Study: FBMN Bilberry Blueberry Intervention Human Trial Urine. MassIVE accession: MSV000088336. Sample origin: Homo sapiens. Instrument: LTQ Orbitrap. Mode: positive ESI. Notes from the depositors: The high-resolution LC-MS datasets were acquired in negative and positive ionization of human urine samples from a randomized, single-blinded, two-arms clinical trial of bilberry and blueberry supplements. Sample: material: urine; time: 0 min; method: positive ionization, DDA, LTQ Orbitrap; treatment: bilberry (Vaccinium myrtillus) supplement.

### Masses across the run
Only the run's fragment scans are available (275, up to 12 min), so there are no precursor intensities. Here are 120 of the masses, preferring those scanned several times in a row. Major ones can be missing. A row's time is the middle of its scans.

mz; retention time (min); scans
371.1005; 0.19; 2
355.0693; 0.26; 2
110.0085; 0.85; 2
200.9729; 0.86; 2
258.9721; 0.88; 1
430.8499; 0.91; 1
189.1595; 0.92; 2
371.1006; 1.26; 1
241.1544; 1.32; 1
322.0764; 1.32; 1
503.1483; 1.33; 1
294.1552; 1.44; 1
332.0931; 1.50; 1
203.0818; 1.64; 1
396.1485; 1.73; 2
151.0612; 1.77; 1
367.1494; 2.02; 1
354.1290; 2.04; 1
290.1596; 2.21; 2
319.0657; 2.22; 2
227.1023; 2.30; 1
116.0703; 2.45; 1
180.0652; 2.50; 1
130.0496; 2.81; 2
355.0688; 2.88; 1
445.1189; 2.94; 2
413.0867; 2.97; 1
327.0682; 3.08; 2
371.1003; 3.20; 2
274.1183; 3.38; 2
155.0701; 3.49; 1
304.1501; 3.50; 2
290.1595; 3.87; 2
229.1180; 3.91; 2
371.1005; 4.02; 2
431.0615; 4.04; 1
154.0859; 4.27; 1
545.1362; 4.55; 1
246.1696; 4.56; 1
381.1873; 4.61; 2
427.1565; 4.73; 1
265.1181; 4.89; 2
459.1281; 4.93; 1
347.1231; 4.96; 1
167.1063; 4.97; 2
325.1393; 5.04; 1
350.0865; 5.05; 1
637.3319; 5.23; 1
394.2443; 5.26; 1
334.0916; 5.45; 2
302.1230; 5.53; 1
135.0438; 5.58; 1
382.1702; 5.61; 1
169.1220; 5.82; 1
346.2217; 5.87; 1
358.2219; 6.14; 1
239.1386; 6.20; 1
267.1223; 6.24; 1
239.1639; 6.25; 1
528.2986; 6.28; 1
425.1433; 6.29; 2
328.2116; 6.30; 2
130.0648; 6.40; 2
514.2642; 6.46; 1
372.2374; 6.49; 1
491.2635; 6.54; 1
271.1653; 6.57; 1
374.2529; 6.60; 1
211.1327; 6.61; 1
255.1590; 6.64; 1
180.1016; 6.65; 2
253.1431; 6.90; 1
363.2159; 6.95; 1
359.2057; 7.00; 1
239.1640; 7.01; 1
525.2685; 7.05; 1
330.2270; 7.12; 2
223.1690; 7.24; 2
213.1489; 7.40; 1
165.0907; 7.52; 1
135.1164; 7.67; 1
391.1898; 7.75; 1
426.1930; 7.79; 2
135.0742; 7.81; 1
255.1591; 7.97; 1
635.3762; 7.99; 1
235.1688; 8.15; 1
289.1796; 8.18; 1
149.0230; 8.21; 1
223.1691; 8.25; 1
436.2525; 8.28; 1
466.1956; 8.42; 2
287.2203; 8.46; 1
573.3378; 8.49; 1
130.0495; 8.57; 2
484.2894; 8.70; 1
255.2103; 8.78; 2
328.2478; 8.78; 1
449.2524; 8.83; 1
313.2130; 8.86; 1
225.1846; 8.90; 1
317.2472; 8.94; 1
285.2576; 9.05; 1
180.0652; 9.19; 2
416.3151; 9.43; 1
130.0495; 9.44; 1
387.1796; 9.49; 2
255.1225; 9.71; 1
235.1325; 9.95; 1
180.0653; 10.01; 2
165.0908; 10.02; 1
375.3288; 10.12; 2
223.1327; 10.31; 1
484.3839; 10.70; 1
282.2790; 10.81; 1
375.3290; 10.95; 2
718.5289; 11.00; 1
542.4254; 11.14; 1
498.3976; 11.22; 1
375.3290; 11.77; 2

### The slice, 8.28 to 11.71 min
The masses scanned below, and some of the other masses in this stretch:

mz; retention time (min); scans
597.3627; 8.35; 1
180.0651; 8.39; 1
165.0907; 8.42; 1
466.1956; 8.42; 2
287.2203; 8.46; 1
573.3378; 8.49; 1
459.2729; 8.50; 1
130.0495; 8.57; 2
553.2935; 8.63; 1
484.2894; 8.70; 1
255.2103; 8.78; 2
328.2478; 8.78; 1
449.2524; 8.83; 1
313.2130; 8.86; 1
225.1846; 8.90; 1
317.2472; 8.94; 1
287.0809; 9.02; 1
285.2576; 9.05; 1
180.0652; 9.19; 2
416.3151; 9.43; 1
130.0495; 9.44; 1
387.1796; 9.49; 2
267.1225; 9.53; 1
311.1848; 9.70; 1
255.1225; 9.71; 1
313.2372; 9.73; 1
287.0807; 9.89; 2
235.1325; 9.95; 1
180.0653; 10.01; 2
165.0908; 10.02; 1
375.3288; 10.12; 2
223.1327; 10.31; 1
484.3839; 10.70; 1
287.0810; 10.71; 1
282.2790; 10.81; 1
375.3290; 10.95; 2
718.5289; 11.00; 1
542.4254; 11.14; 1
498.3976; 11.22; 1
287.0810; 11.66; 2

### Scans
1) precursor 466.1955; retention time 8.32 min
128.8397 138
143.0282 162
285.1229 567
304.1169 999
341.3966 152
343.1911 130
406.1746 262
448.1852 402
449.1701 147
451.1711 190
Ion formula probably C25H28N3O6+.
Peak formulas, by exact mass: m/z 451.1711 C24H25N3O6+•; m/z 449.1701 C25H25N2O6+ (NH3 lost); m/z 448.1852 C25H26N3O5+ (H2O lost); m/z 406.1746 C23H24N3O4+ (C2H4O2 lost); m/z 343.1911 C24H25NO+•; m/z 304.1169 C16H18NO5+; m/z 285.1229 C16H17N2O3+
Ranked candidates for C25H27N3O6 [M+H]+: Uroerythrin, C=CC1=C(C)C(=O)N=C1C=c1[nH]c(=Cc2[nH]c(O)c(C)c2CCC(=O)O)c(CCC(=O)O)c1C 0.37; C=CC1=C(C)C(=Cc2[nH]c(C=C3NC(=O)C(C)=C3CCC(=O)O)c(CCC(=O)O)c2C)NC1=O 0.28; other 0.35

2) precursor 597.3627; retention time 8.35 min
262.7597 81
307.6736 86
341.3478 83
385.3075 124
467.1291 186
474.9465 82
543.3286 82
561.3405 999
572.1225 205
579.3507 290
Ion formula C32H53O10+; adduct and structure open.
Peak formulas, by exact mass: m/z 579.3507 C32H51O9+ (H2O lost); m/z 561.3405 C32H49O8+ (2 H2O lost); m/z 543.3286 C32H47O7+ (3 H2O lost)

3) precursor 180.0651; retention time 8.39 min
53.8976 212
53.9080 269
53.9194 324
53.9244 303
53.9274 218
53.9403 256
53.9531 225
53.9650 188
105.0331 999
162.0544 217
Tentatively Hippuric acid, O=C(O)CNC(=O)c1ccccc1 or a related isomer (C9H9NO3, [M+H]+). Some main peaks are unassigned, so the spectrum may be mixed.

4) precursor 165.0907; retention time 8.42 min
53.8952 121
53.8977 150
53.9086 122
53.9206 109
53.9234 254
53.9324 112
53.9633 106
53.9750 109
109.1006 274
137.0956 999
Ion formula C10H13O2+; adduct and structure open. Some main peaks are unassigned, so the spectrum may be mixed.

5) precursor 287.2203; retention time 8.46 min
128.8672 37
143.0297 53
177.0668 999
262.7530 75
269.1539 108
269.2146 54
Ion formula C16H31O4+; adduct and structure open. A better scan would help confirm this. Some main peaks are unassigned, so the spectrum may be mixed.

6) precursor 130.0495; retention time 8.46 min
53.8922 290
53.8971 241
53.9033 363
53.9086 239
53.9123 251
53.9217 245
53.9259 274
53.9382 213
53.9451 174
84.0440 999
Ion formula C5H8NO3+; adduct and structure open. A better scan would help confirm this. Some main peaks are unassigned, so the spectrum may be mixed.

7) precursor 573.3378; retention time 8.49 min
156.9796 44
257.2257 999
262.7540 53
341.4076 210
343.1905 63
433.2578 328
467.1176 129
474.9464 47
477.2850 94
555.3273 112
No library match. Tentative formulas, best first: C31H50NaO8+, score 0.33. Losses from the precursor: H2O to 555.3273.

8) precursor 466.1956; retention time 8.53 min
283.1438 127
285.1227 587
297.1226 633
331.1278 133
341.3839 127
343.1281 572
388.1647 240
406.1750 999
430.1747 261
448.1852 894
Ion C25H28N3O6+, likely [M+H]+ of C25H27N3O6; structure open. Class: Tetrapyrroles and derivatives.
Peak formulas, by exact mass: m/z 448.1852 C25H26N3O5+ (H2O lost); m/z 430.1747 C25H24N3O4+ (2 H2O lost); m/z 406.1750 C23H24N3O4+ (C2H4O2 lost); m/z 388.1647 C23H22N3O3+ (C2H6O3 lost); m/z 343.1281 C18H19N2O5+; m/z 331.1278 C17H19N2O5+; m/z 297.1226 C17H17N2O3+; m/z 285.1227 C16H17N2O3+; m/z 283.1438 C17H19N2O2+
Ranked candidates for C25H27N3O6 [M+H]+: Uroerythrin, C=CC1=C(C)C(=O)N=C1C=c1[nH]c(=Cc2[nH]c(O)c(C)c2CCC(=O)O)c(CCC(=O)O)c1C 0.25; C=CC1=C(C)C(=Cc2[nH]c(C=C3NC(=O)C(C)=C3CCC(=O)O)c(CCC(=O)O)c2C)NC1=O 0.23; other 0.52

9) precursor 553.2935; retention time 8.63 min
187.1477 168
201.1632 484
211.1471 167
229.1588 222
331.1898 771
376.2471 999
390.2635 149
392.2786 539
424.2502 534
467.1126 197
Ion formula probably C28H45N2O7S+.
Peak formulas, by exact mass: m/z 424.2502 C23H38NO4S+; m/z 392.2786 C23H38NO4+; m/z 390.2635 C23H36NO4+; m/z 376.2471 C22H34NO4+; m/z 331.1898 C20H27O4+; m/z 229.1588 C16H21O+; m/z 211.1471 C16H19+; m/z 201.1632 C15H21+; m/z 187.1477 C14H19+

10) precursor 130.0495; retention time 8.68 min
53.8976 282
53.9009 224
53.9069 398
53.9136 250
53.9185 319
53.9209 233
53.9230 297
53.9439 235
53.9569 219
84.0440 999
Ion formula probably C5H8NO3+. A better scan would help confirm this. Some main peaks are unassigned, so the spectrum may be mixed.

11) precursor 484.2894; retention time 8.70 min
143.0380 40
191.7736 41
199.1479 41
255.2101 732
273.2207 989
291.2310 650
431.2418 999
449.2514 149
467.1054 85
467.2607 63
Tentatively Androsterone glucuronide, CC12CCC3C(CCC4CC(OC5OC(C(=O)O)C(O)C(O)C5O)CCC43C)C1CCC2=O or a related isomer (C25H38O8, [M+NH4]+). Class: Steroids and steroid derivatives.
Peak formulas, by exact mass: m/z 449.2514 C25H37O7+ (H2O + NH3 lost); m/z 431.2418 C25H35O6+ (2 H2O + NH3 lost); m/z 291.2310 C19H31O2+; m/z 273.2207 C19H29O+; m/z 255.2101 C19H27+; m/z 199.1479 C15H19+

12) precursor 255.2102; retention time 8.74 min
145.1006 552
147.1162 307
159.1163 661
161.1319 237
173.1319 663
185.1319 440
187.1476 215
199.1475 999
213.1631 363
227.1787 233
Ion formula C19H27+; adduct and structure open. Possibly formed in the source.
Peak formulas, by exact mass: m/z 227.1787 C17H23+ (C2H4 lost); m/z 213.1631 C16H21+ (C3H6 lost); m/z 199.1475 C15H19+ (C4H8 lost); m/z 187.1476 C14H19+ (C5H8 lost); m/z 185.1319 C14H17+ (C5H10 lost); m/z 173.1319 C13H17+ (C6H10 lost); m/z 161.1319 C12H17+ (C7H10 lost); m/z 159.1163 C12H15+ (C7H12 lost); m/z 147.1162 C11H15+; m/z 145.1006 C11H13+

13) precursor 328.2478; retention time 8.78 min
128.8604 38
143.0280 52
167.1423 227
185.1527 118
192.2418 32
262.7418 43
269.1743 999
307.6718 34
Ion formula C18H34NO4+; adduct and structure open. A better scan would help confirm this.
Peak formulas, by exact mass: m/z 269.1743 C15H25O4+ (C3H9N lost); m/z 185.1527 C11H21O2+; m/z 167.1423 C11H19O+

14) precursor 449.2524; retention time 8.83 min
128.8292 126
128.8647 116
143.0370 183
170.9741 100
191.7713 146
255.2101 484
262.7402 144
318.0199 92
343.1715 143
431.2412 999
Ion formula probably C25H37O7+.
Peak formulas, by exact mass: m/z 431.2412 C25H35O6+ (H2O lost); m/z 255.2101 C19H27+

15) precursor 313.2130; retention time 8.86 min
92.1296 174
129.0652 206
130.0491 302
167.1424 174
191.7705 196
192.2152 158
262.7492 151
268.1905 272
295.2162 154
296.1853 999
Ion formula probably C16H29N2O4+. A better scan would help confirm this.
Peak formulas, by exact mass: m/z 296.1853 C16H26NO4+ (NH3 lost); m/z 268.1905 C15H26NO3+ (CH3NO lost); m/z 167.1424 C11H19O+; m/z 130.0491 C5H8NO3+; m/z 129.0652 C5H9N2O2+

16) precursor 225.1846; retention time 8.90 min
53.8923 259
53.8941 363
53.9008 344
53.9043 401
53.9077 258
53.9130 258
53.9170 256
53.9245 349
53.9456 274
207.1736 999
Ion C14H25O2+, likely [M+H]+ of C14H24O2; structure open. Some main peaks are unassigned, so the spectrum may be mixed.

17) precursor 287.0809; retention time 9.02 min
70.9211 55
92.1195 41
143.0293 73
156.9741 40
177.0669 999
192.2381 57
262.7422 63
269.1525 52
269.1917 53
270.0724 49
Ion C9H21O6P2+, likely [M+H]+ of C9H20O6P2; structure open. A better scan would help confirm this.
Peak formulas, by exact mass: m/z 177.0669 C7H14O3P+
Ranked candidates for C9H20O6P2 [M+H]+: CCC1(COP(C)(=O)OC)COP(C)(=O)OC1 0.24; other 0.76

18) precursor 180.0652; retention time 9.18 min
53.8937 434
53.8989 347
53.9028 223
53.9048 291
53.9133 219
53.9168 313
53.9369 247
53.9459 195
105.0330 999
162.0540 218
Tentatively Hippuric acid, O=C(O)CNC(=O)c1ccccc1 or a related isomer (C9H9NO3, [M+H]+). Some main peaks are unassigned, so the spectrum may be mixed.

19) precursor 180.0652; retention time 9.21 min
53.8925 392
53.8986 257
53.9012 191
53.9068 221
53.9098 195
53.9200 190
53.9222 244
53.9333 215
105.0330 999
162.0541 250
Ion formula C9H10NO3+; adduct and structure open. A better scan would help confirm this. Some main peaks are unassigned, so the spectrum may be mixed.

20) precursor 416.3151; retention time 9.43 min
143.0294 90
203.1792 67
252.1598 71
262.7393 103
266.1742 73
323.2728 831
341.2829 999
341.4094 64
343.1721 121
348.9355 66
[M+H-H2O]+ of C26H43NO4: Glycolithocholic acid, CC(CCC(=O)NCC(=O)O)C1CCC2C3CCC4CC(O)CCC4(C)C3CCC12C, or an isomer much like it. Class: Steroids and steroid derivatives.
Peak formulas, by exact mass: m/z 341.2829 C24H37O+ (C2H5NO2 lost); m/z 323.2728 C24H35+ (C2H7NO3 lost); m/z 266.1742 C15H24NO3+; m/z 252.1598 C14H22NO3+; m/z 203.1792 C15H23+
Ranked candidates for C26H43NO4 [M+H-H2O]+: Glycolithocholic acid, CC(CCC(=O)NCC(=O)O)C1CCC2C3CCC4CC(O)CCC4(C)C3CCC12C 0.31; other 0.69

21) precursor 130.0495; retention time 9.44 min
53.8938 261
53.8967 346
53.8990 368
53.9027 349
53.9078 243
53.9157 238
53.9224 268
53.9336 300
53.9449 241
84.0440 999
Ion C5H8NO3+, likely [M+H]+ of C5H7NO3; structure open. Some main peaks are unassigned, so the spectrum may be mixed.

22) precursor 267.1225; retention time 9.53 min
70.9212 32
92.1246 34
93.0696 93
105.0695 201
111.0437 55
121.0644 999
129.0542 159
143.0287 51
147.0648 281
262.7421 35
Ion formula C14H19O5+; adduct and structure open.
Peak formulas, by exact mass: m/z 147.0648 C6H11O4+; m/z 129.0542 C6H9O3+; m/z 121.0644 C8H9O+; m/z 111.0437 C6H7O2+; m/z 105.0695 C8H9+; m/z 93.0696 C7H9+

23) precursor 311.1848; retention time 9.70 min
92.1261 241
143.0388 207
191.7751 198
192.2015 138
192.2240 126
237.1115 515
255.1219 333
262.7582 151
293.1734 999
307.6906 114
Ion formula probably C17H27O5+. A better scan would help confirm this.
Peak formulas, by exact mass: m/z 293.1734 C17H25O4+ (H2O lost); m/z 255.1219 C13H19O5+ (C4H8 lost); m/z 237.1115 C13H17O4+ (C4H10O lost)

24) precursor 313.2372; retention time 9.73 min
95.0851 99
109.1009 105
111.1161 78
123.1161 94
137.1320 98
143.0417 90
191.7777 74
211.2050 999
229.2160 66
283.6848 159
Ion C18H33O4+, likely [M+H]+ of C18H32O4; structure open.
Peak formulas, by exact mass: m/z 229.2160 C14H29O2+ (C4H4O2 lost); m/z 211.2050 C14H27O+; m/z 137.1320 C10H17+; m/z 123.1161 C9H15+; m/z 111.1161 C8H15+; m/z 109.1009 C8H13+; m/z 95.0851 C7H11+

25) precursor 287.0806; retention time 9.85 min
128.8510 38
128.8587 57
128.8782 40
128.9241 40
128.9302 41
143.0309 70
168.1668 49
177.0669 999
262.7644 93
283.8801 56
Ion formula probably C9H21O6P2+. A better scan would help confirm this.
Peak formulas, by exact mass: m/z 177.0669 C7H14O3P+
Ranked candidates for C9H20O6P2 [M+H]+: CCC1(COP(C)(=O)OC)COP(C)(=O)OC1 0.29; other 0.71

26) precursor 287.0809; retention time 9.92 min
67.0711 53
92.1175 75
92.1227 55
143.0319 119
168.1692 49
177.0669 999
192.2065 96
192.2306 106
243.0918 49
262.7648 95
Ion formula probably C9H21O6P2+. A better scan would help confirm this.
Peak formulas, by exact mass: m/z 177.0669 C7H14O3P+
Ranked candidates for C9H20O6P2 [M+H]+: CCC1(COP(C)(=O)OC)COP(C)(=O)OC1 0.29; other 0.71

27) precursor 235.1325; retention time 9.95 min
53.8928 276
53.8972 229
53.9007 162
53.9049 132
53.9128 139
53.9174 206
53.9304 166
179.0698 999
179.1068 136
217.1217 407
Ion C14H19O3+, likely [M+H]+ of C14H18O3; structure open. Some main peaks are unassigned, so the spectrum may be mixed.

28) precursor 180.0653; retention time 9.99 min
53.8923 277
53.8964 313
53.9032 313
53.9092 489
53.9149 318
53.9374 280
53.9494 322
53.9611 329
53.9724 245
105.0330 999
Ion formula C9H10NO3+; adduct and structure open. A better scan would help confirm this. Some main peaks are unassigned, so the spectrum may be mixed.

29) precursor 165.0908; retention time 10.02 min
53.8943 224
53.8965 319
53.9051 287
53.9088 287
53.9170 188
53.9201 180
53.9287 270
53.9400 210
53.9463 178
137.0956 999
Ion C10H13O2+, likely [M+H]+ of C10H12O2; structure open. Some main peaks are unassigned, so the spectrum may be mixed.

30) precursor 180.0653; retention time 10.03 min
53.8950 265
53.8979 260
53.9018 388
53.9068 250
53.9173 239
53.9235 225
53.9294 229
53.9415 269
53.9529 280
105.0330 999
Ion formula C9H10NO3+; adduct and structure open. A better scan would help confirm this. Some main peaks are unassigned, so the spectrum may be mixed.

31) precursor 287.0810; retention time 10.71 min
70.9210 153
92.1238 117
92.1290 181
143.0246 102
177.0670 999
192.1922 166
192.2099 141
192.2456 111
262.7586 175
Ion formula probably C9H21O6P2+. A better scan would help confirm this.
Peak formulas, by exact mass: m/z 177.0670 C7H14O3P+
Ranked candidates for C9H20O6P2 [M+H]+: CCC1(COP(C)(=O)OC)COP(C)(=O)OC1 0.29; other 0.71

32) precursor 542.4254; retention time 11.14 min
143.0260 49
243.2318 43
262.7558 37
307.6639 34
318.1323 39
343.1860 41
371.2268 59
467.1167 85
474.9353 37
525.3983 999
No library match. Formula: undetermined. Losses from the precursor: NH3 to 525.3983.

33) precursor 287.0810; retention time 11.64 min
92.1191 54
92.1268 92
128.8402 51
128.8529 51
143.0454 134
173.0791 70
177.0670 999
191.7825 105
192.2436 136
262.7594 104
Ion C9H21O6P2+, likely [M+H]+ of C9H20O6P2; structure open. A better scan would help confirm this.
Peak formulas, by exact mass: m/z 177.0670 C7H14O3P+
Ranked candidates for C9H20O6P2 [M+H]+: CCC1(COP(C)(=O)OC)COP(C)(=O)OC1 0.31; other 0.69

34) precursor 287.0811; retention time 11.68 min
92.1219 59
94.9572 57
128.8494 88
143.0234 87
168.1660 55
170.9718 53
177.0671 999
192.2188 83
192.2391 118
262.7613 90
Ion formula probably C9H21O6P2+. A better scan would help confirm this.
Peak formulas, by exact mass: m/z 177.0671 C7H14O3P+
Ranked candidates for C9H20O6P2 [M+H]+: CCC1(COP(C)(=O)OC)COP(C)(=O)OC1 0.29; other 0.71

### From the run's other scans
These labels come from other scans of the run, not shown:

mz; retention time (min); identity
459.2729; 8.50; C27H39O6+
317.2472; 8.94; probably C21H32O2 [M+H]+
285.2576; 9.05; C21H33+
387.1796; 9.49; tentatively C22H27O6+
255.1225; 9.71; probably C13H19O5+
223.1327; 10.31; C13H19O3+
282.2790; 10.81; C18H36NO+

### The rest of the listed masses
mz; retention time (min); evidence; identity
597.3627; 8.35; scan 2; C32H53O10+
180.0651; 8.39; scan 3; tentatively Hippuric acid or an isomer, C9H9NO3 [M+H]+ (the spectrum may be mixed)
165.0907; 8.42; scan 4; probably C10H13O2+ (the spectrum may be mixed)
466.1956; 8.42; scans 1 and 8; probably C25H27N3O6 [M+H]+
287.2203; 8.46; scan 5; probably C16H31O4+ (the spectrum may be mixed)
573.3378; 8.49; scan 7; no label
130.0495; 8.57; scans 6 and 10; probably C5H8NO3+ (the spectrum may be mixed)
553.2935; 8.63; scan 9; tentatively C28H45N2O7S+
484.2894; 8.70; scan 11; tentatively Androsterone glucuronide or an isomer, C25H38O8 [M+NH4]+
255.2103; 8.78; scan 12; C19H27+
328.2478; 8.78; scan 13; probably C18H34NO4+
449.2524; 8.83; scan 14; tentatively C25H37O7+
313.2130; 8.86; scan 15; tentatively C16H29N2O4+
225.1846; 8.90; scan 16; probably C14H24O2 [M+H]+ (the spectrum may be mixed)
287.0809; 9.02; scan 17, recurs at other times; probably C9H20O6P2 [M+H]+ (perhaps background, or a peak's tail)
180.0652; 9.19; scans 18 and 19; tentatively Hippuric acid or an isomer, C9H9NO3 [M+H]+ (the spectrum may be mixed)
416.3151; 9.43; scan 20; Glycolithocholic acid or an isomer, C26H43NO4 [M+H-H2O]+
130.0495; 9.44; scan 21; probably C5H7NO3 [M+H]+ (the spectrum may be mixed)
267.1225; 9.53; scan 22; C14H19O5+
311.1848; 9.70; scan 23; tentatively C17H27O5+
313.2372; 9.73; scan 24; probably C18H32O4 [M+H]+
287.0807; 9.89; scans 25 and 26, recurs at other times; tentatively C9H21O6P2+ (perhaps background, or a peak's tail)
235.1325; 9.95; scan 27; probably C14H18O3 [M+H]+ (the spectrum may be mixed)
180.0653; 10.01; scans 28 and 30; probably C9H10NO3+ (the spectrum may be mixed)
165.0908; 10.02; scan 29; probably C10H12O2 [M+H]+ (the spectrum may be mixed)
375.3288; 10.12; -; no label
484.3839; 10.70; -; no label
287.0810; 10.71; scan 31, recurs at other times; tentatively C9H21O6P2+ (perhaps background, or a peak's tail)
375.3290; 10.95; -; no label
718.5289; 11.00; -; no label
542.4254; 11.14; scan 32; no label
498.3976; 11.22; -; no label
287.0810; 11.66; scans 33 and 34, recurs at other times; probably C9H20O6P2 [M+H]+ (perhaps background, or a peak's tail)